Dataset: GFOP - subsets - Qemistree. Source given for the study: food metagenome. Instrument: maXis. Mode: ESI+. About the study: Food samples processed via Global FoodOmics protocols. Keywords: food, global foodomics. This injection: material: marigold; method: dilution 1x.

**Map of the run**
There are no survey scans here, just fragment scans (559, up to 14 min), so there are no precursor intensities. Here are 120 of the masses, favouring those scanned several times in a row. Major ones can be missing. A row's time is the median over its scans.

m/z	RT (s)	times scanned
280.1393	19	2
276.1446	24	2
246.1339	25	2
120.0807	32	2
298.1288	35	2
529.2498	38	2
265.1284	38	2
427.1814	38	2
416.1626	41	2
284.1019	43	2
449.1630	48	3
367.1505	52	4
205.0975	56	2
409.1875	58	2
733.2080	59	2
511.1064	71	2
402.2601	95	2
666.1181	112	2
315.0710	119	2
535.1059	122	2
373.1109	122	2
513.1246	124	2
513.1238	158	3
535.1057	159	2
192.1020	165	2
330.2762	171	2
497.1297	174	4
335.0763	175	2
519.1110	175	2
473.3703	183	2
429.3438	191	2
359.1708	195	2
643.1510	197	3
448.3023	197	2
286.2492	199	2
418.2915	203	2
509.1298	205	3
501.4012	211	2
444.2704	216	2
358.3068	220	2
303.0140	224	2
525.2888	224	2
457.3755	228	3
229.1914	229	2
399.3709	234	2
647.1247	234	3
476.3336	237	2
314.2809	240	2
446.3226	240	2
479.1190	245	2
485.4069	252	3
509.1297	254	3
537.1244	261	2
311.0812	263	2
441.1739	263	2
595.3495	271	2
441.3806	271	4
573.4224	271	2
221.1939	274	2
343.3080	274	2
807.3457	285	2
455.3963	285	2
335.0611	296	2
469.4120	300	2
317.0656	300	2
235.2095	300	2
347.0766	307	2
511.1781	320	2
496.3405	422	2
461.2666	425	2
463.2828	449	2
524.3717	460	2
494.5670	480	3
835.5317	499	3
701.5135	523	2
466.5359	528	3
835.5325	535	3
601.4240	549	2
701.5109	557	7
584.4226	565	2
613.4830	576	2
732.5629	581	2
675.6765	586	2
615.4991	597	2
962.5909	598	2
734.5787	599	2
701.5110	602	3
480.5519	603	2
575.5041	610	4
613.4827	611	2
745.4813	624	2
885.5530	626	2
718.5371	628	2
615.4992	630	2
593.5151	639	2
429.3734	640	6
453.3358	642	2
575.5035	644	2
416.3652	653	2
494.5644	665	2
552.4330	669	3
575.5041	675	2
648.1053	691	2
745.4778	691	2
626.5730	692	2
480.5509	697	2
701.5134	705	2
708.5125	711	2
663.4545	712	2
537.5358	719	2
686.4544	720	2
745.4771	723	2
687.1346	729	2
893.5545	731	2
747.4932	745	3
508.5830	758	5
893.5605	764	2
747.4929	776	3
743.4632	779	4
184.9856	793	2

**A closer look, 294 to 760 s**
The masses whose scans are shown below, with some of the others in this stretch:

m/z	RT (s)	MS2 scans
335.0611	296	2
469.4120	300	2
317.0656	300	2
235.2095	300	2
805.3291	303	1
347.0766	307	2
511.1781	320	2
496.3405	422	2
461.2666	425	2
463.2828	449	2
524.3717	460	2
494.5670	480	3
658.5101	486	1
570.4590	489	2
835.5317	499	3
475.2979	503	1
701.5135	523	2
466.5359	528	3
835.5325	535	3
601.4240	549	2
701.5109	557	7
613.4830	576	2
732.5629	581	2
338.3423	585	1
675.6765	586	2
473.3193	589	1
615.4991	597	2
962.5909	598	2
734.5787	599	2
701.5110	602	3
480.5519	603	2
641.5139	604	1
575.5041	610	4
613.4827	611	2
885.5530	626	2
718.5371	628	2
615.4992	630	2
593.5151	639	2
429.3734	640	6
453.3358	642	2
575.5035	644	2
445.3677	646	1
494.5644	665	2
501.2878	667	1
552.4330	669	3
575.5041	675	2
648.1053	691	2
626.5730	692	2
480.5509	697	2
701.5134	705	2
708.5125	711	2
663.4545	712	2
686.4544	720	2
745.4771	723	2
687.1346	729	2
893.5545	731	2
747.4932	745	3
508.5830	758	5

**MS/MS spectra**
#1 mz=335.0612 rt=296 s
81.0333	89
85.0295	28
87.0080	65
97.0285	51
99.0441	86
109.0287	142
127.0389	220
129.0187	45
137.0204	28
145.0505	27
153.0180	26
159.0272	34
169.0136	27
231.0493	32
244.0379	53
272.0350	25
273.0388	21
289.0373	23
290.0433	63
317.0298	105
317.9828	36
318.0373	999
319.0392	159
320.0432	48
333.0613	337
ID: Fragments with one fitting formula: 127.0389 C6H7O3+, 109.0287 C6H5O2+, 99.0441 C5H7O2+, 97.0285 C5H5O2+, 87.0080 C3H3O3+, 81.0333 C5H5O+.

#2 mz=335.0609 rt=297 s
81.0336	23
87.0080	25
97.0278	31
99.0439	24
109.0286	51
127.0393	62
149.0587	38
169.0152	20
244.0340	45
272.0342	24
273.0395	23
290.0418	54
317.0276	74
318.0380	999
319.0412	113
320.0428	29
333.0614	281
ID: Fragments with one fitting formula: 127.0393 C6H7O3+, 109.0286 C6H5O2+.

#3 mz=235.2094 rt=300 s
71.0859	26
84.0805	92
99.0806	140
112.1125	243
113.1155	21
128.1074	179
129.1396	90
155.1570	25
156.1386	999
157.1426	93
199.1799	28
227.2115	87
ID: Unknown.

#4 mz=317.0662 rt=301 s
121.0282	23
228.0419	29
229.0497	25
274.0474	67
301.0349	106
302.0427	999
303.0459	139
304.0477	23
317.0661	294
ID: [M+H]+, C16H12O7, COc1c(-c2ccc(O)c(O)c2)oc2cc(O)cc(O)c2c1=O, 3-O-methylquercetin [level 2] A positional isomer or stereoisomer could give the same spectrum. (Phenylpropanoids and polyketides / Flavonoids).
Peak assignments:
317.0661: precursor
302.0427: C15H10O7+•
301.0349: C15H9O7+ loss of CH4

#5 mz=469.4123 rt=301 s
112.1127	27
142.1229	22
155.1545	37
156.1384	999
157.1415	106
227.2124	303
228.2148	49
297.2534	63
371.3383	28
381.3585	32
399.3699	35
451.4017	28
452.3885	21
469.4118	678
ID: Likely formula C26H52N4O3 ([M+H]+, ion C26H53N4O3+). Likely class: Fatty Acyls.
Peak assignments:
469.4118: precursor
297.2534: C17H33N2O2+
227.2124: C13H27N2O+
156.1384: C9H18NO+

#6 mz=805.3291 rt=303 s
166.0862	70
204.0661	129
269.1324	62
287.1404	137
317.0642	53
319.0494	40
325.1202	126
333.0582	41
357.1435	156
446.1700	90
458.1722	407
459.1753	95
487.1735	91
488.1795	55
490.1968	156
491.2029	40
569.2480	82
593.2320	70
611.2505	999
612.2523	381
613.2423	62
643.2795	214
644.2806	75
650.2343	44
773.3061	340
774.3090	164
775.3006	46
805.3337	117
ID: [M+H]+ of C41H48N4O13; a weak lead is Ep-PxB-5, C=CC1=C(C)C(=Cc2[nH]c(C3c4[nH]c(Cc5[nH]c(C=O)c(C)c5CCOC5OC(CO)C(O)C(O)C5O)c(C)c4C(=O)C3C(=O)OC)c(CCC(=O)O)c2C)NC1=O or something close to it. Likely class: Tetrapyrroles and derivatives.
Peak assignments:
805.3337: precursor
650.2343: C33H36N3O11+
643.2795: C40H39N2O6+
613.2423: C36H37O9+
611.2505: C34H35N4O7+
569.2480: C30H37N2O9+
490.1968: C27H28N3O6+
446.1700: C25H24N3O5+
357.1435: C19H21N2O5+
325.1202: C21H15N3O+•
269.1324: C21H17+
204.0661: C11H10NO3+
166.0862: C9H12NO2+

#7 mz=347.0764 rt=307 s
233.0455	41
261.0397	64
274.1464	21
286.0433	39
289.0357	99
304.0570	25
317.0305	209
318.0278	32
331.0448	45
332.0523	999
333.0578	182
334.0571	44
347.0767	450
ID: [M+H]+ of C17H14O8: Limocitrin, COc1cc(-c2oc3c(OC)c(O)cc(O)c3c(=O)c2O)ccc1O, or an isomer much like it. Likely class: Flavonoids.
Peak assignments:
347.0767: precursor
332.0523: C16H12O8+•
331.0448: C16H11O8+ loss of CH4
261.0397: C13H9O6+ loss of C4H6O2
Ranked candidates for C17H14O8 [M+H]+:
Limocitrin, COc1cc(-c2oc3c(OC)c(O)cc(O)c3c(=O)c2O)ccc1O, p=0.33
Gossypetin 8,4'-dimethyl ether, COc1ccc(-c2oc3c(OC)c(O)cc(O)c3c(=O)c2O)cc1O, p=0.04
not listed, p=0.63

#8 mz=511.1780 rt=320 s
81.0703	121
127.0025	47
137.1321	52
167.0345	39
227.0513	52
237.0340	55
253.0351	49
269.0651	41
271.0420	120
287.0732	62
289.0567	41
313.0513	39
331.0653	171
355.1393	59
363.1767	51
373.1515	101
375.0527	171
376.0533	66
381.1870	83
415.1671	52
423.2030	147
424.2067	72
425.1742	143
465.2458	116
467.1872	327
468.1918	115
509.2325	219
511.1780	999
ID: Neutral losses: CO2 to 467.1872. Fragments with one fitting formula: 137.1321 C10H17+, 127.0025 C5H3O4+, 81.0703 C6H9+.

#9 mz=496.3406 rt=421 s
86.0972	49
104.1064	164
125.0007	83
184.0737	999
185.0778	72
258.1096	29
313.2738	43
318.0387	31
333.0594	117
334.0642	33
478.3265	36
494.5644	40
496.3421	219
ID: [M+H]+ of LPC 16:0, C24H50NO7P (rule-based lipid annotation).
Peak assignments:
496.3421: precursor
313.2738: C19H37O3+
184.0737: C5H15NO4P+
125.0007: C2H6O4P+
104.1064: C5H14NO+
86.0972: C5H12N+

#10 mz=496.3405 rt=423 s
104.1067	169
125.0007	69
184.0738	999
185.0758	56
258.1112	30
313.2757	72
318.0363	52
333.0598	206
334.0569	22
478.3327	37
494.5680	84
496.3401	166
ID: Level 3: LPC 16:0 | C24H50NO7P | [M+H]+. Branching and the place of the chain on the backbone are not determined.
Peak assignments:
496.3401: precursor
184.0738: C5H15NO4P+
125.0007: C2H6O4P+
104.1067: C5H14NO+

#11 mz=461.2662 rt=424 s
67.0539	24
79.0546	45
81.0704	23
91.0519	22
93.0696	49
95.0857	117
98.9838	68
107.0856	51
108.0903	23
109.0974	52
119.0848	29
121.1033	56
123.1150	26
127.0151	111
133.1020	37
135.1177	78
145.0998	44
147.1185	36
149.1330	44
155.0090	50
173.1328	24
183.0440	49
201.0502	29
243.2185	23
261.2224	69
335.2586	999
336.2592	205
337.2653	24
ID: Likely formula C23H41O7P ([M+H]+, ion C23H42O7P+). Likely class: Glycerophospholipids.
Peak assignments:
335.2586: C21H35O3+
183.0440: C12H7O2+
149.1330: C11H17+
135.1177: C10H15+
127.0151: C2H8O4P+
107.0856: C8H11+
98.9838: H4O4P+
95.0857: C7H11+
93.0696: C7H9+
79.0546: C6H7+
Ranked candidates for C23H41O7P [M+H]+:
CCC=CCC=CCC=CCCCCCCCC(=O)OCC(O)COP(=O)(O)OCC, p=0.44
CCC=CCC=CCC=CCCCCCCCC(=O)OC(CO)COP(=O)(O)OCC (in silico), p=0.04
not listed, p=0.52

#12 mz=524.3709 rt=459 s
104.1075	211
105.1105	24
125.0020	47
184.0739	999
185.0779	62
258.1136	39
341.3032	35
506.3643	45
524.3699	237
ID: Level 3: LPC 18:0 | C26H54NO7P | [M+H]+. Branching and the place of the chain on the backbone are not determined.
Peak assignments:
524.3699: precursor
184.0739: C5H15NO4P+
104.1075: C5H14NO+

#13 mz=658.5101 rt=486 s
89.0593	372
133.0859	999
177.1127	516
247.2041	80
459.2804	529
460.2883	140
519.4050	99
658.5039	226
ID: Likely formula C33H68O11 ([M+NH4]+, ion C33H72NO11+). Likely class: Organooxygen compounds.
Peak assignments:
658.5039: precursor
459.2804: C20H43O11+
177.1127: C8H17O4+
133.0859: C6H13O3+
89.0593: C4H9O2+
Ranked candidates for C33H68O11 [M+NH4]+:
CCCCCCCCCCCC(C)OCCOCCOCCOCCOCCOCCOCCOCCOCCOCCO, p=0.13
C13-Alcohol-10-ethoxylate, CCCCCCCCCCCCCOCCOCCOCCOCCOCCOCCOCCOCCOCCOCCO, p=0.11
not listed, p=0.76

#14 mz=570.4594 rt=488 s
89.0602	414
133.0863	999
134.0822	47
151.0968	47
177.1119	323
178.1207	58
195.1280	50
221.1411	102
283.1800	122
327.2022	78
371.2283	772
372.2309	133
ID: Likely formula C29H60O9 ([M+NH4]+, ion C29H64NO9+). Likely class: Organooxygen compounds.
Peak assignments:
371.2283: C16H35O9+
327.2022: C14H31O8+
221.1411: C13H19NO2+•
177.1119: C8H17O4+
151.0968: C6H15O4+
133.0863: C6H13O3+
89.0602: C4H9O2+
Ranked candidates for C29H60O9 [M+NH4]+:
CCCCCCCCCCCC(C)OCCOCCOCCOCCOCCOCCOCCOCCO, p=0.26
CCCCCCCCCCCCCOCCOCCOCCOCCOCCOCCOCCOCCO, p=0.14
CCCCCCCCCCC(CC)OCCOCCOCCOCCOCCOCCOCCOCCO (in silico), p=0.04
CCCCCCC(CCCCCC)OCCOCCOCCOCCOCCOCCOCCOCCO (in silico), p=0.03
not listed, p=0.53

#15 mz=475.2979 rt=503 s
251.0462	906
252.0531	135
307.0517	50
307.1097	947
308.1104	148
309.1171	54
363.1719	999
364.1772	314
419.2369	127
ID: Likely formula C28H43O4P ([M+H]+, ion C28H44O4P+). Likely class: Organic phosphoric acids and derivatives.
Peak assignments:
363.1719: C20H28O4P+
307.1097: C16H20O4P+
251.0462: C12H12O4P+

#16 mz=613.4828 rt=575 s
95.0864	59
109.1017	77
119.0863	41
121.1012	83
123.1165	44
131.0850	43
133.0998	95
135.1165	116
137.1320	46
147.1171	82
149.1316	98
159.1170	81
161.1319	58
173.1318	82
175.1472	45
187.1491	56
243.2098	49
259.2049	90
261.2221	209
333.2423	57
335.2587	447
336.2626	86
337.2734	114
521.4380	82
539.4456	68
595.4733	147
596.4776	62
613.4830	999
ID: Likely formula C39H64O5 ([M+H]+, ion C39H65O5+). Likely class: Glycerolipids.
Peak assignments:
613.4830: precursor
595.4733: C39H63O4+ loss of H2O
539.4456: C36H59O3+ loss of C3H6O2
337.2734: C21H37O3+
335.2587: C21H35O3+
333.2423: C21H33O3+
261.2221: C18H29O+
259.2049: C18H27O+
243.2098: C18H27+
175.1472: C13H19+
173.1318: C13H17+
161.1319: C12H17+
159.1170: C12H15+
149.1316: C11H17+
147.1171: C11H15+
137.1320: C10H17+
135.1165: C10H15+
131.0850: C10H11+
123.1165: C9H15+
121.1012: C9H13+
119.0863: C9H11+
109.1017: C8H13+
95.0864: C7H11+

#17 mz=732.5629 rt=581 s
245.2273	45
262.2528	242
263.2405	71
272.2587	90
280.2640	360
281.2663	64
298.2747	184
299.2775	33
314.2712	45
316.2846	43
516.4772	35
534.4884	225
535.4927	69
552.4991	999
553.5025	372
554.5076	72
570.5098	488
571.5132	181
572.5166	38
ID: Likely formula C40H77NO10 ([M+H]+, ion C40H78NO10+). Likely class: Sphingolipids.
Peak assignments:
570.5098: C34H68NO5+
552.4991: C34H66NO4+
534.4884: C34H64NO3+
316.2846: C18H38NO3+
298.2747: C18H36NO2+
280.2640: C18H34NO+
272.2587: C16H34NO2+
262.2528: C18H32N+

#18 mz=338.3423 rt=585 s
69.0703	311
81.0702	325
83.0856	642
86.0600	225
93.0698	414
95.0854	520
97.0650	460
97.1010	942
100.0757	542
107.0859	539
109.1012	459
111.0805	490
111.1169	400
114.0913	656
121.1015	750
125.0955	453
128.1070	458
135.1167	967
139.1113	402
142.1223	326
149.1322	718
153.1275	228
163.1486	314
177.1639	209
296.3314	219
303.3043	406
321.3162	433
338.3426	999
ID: Lipid FA 22:1 amide (C22H43NO, [M+H]+), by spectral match. Double-bond position and branching are not determined. Compound class: fatty acid amide.
Peak assignments:
338.3426: precursor
303.3043: C22H39+ loss of H2O + NH3
177.1639: C13H21+
163.1486: C12H19+
153.1275: C10H17O+
149.1322: C11H17+
142.1223: C8H16NO+
139.1113: C9H15O+
135.1167: C10H15+
128.1070: C7H14NO+
125.0955: C8H13O+
121.1015: C9H13+
114.0913: C6H12NO+
111.1169: C8H15+
111.0805: C7H11O+
109.1012: C8H13+
107.0859: C8H11+
100.0757: C5H10NO+
97.1010: C7H13+
97.0650: C6H9O+
95.0854: C7H11+
93.0698: C7H9+
86.0600: C4H8NO+
83.0856: C6H11+
81.0702: C6H9+
69.0703: C5H9+

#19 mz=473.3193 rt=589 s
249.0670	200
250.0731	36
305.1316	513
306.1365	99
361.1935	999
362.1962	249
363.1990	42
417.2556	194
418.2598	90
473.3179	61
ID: Likely formula C29H45O3P ([M+H]+, ion C29H46O3P+). Likely class: Benzene and substituted derivatives.
Peak assignments:
473.3179: precursor
417.2556: C25H38O3P+ loss of C4H8
361.1935: C21H30O3P+
249.0670: C13H14O3P+
Ranked candidates for C29H45O3P [M+H]+:
CC(C)(C)c1ccc(OP(C)(=O)Oc2ccc(C(C)(C)C)cc2C(C)(C)C)c(C(C)(C)C)c1, p=0.25
bis(2,4-ditert-butylphenyl) methyl phosphite, COP(Oc1ccc(C(C)(C)C)cc1C(C)(C)C)Oc1ccc(C(C)(C)C)cc1C(C)(C)C, p=0.14
Cc1cc(C(C)(C)C)c(OP(O)Oc2ccc(C(C)(C)C)cc2C(C)(C)C)c(C(C)(C)C)c1, p=0.11
not listed, p=0.50

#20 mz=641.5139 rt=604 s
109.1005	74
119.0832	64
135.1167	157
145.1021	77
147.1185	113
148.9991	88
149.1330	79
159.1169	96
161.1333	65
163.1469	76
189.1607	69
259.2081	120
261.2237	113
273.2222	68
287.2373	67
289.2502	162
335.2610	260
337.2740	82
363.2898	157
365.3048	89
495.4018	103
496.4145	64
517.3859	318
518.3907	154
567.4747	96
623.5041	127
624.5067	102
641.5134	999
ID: Composition C41H69O5+; not identified further.

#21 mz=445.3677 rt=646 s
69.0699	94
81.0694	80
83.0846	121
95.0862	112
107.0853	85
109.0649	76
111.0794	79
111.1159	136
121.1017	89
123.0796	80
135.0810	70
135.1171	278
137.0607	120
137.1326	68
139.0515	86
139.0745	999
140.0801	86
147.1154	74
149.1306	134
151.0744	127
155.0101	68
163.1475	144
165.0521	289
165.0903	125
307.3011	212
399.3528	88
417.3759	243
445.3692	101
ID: Tentative composition C29H49O3+. A better scan would help confirm this.
Peak assignments:
445.3692: precursor
165.0903: C10H13O2+
163.1475: C12H19+
151.0744: C9H11O2+
139.0745: C8H11O2+
137.1326: C10H17+
135.1171: C10H15+
135.0810: C9H11O+
123.0796: C8H11O+
121.1017: C9H13+
111.1159: C8H15+
109.0649: C7H9O+
107.0853: C8H11+
95.0862: C7H11+
83.0846: C6H11+
81.0694: C6H9+
69.0699: C5H9+

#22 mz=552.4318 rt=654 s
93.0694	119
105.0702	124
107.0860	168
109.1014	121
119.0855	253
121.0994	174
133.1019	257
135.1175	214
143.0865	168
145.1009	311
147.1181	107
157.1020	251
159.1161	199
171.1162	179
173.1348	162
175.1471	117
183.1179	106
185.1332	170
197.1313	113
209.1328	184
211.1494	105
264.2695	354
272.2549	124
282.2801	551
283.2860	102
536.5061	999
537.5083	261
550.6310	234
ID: Fragments with one fitting formula: 171.1162 C13H15+, 145.1009 C11H13+, 119.0855 C9H11+, 109.1014 C8H13+, 105.0702 C8H9+, 93.0694 C7H9+.

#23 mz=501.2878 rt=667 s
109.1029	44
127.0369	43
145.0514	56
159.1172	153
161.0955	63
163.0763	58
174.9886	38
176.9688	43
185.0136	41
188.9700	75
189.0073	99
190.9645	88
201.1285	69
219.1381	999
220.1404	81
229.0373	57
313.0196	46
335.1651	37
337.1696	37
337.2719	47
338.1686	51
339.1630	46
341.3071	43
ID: Fragments with one fitting formula: 161.0955 C11H13O+, 159.1172 C12H15+.

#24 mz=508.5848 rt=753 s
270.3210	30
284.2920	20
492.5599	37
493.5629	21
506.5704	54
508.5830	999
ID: Reads as inorganic or metal-containing ion.

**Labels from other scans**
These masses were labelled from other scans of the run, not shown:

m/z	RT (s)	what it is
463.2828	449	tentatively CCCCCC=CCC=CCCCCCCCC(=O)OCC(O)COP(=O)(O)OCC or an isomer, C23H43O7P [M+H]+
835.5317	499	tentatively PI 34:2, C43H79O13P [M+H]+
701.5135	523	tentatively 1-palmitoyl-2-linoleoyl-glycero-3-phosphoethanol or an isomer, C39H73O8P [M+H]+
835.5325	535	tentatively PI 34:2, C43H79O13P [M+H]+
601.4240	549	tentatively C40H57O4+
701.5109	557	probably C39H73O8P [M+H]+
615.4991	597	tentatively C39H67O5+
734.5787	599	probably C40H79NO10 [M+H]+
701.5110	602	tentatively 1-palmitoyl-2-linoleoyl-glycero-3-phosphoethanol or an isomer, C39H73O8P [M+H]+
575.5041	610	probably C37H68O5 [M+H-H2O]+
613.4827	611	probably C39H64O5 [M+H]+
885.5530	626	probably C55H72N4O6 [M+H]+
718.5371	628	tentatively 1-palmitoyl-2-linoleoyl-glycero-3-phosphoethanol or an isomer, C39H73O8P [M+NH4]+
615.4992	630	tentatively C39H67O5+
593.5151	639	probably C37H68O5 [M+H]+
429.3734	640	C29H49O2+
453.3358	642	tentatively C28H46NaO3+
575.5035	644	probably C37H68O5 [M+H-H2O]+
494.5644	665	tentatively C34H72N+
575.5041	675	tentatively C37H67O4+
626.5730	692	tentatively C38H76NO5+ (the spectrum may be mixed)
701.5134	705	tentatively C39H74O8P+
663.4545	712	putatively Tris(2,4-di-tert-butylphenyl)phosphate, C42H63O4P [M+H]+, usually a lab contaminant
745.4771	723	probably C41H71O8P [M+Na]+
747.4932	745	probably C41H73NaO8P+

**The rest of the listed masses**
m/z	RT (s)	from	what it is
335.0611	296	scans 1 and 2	not assigned
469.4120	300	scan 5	probably C26H52N4O3 [M+H]+
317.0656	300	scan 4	putatively 3-O-methylquercetin, C16H12O7 [M+H]+
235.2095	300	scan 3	not assigned
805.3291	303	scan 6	tentatively Ep-PxB-5 or an isomer, C41H48N4O13 [M+H]+
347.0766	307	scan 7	Limocitrin or an isomer, C17H14O8 [M+H]+
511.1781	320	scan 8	not assigned
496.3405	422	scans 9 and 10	LPC 16:0, C24H50NO7P [M+H]+
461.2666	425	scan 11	probably C23H41O7P [M+H]+
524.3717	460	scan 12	LPC 18:0, C26H54NO7P [M+H]+
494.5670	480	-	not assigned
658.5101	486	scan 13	probably C33H68O11 [M+NH4]+
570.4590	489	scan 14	probably C29H60O9 [M+NH4]+
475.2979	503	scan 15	probably C28H43O4P [M+H]+
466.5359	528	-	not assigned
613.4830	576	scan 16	probably C39H64O5 [M+H]+
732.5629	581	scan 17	probably C40H77NO10 [M+H]+
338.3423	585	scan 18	putatively FA 22:1 amide, C22H43NO [M+H]+, usually a lab contaminant
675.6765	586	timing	probably [2M+H]+ of the molecule that gives 338.3423 (putatively FA 22:1 amide), usually a lab contaminant
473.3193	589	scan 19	probably C29H45O3P [M+H]+
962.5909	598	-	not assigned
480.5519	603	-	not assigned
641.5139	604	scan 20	probably C41H69O5+
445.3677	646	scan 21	tentatively C29H49O3+
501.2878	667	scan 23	not assigned
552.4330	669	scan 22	not assigned
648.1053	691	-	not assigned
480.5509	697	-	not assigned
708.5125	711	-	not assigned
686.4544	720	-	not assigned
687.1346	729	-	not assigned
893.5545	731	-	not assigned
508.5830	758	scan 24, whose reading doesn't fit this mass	not assigned

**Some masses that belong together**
- At 585 s, 2 masses probably come from one molecule, putatively FA 22:1 amide (C22H43NO), usually a lab contaminant: 338.3423 [M+H]+ and 675.6765 [2M+H]+.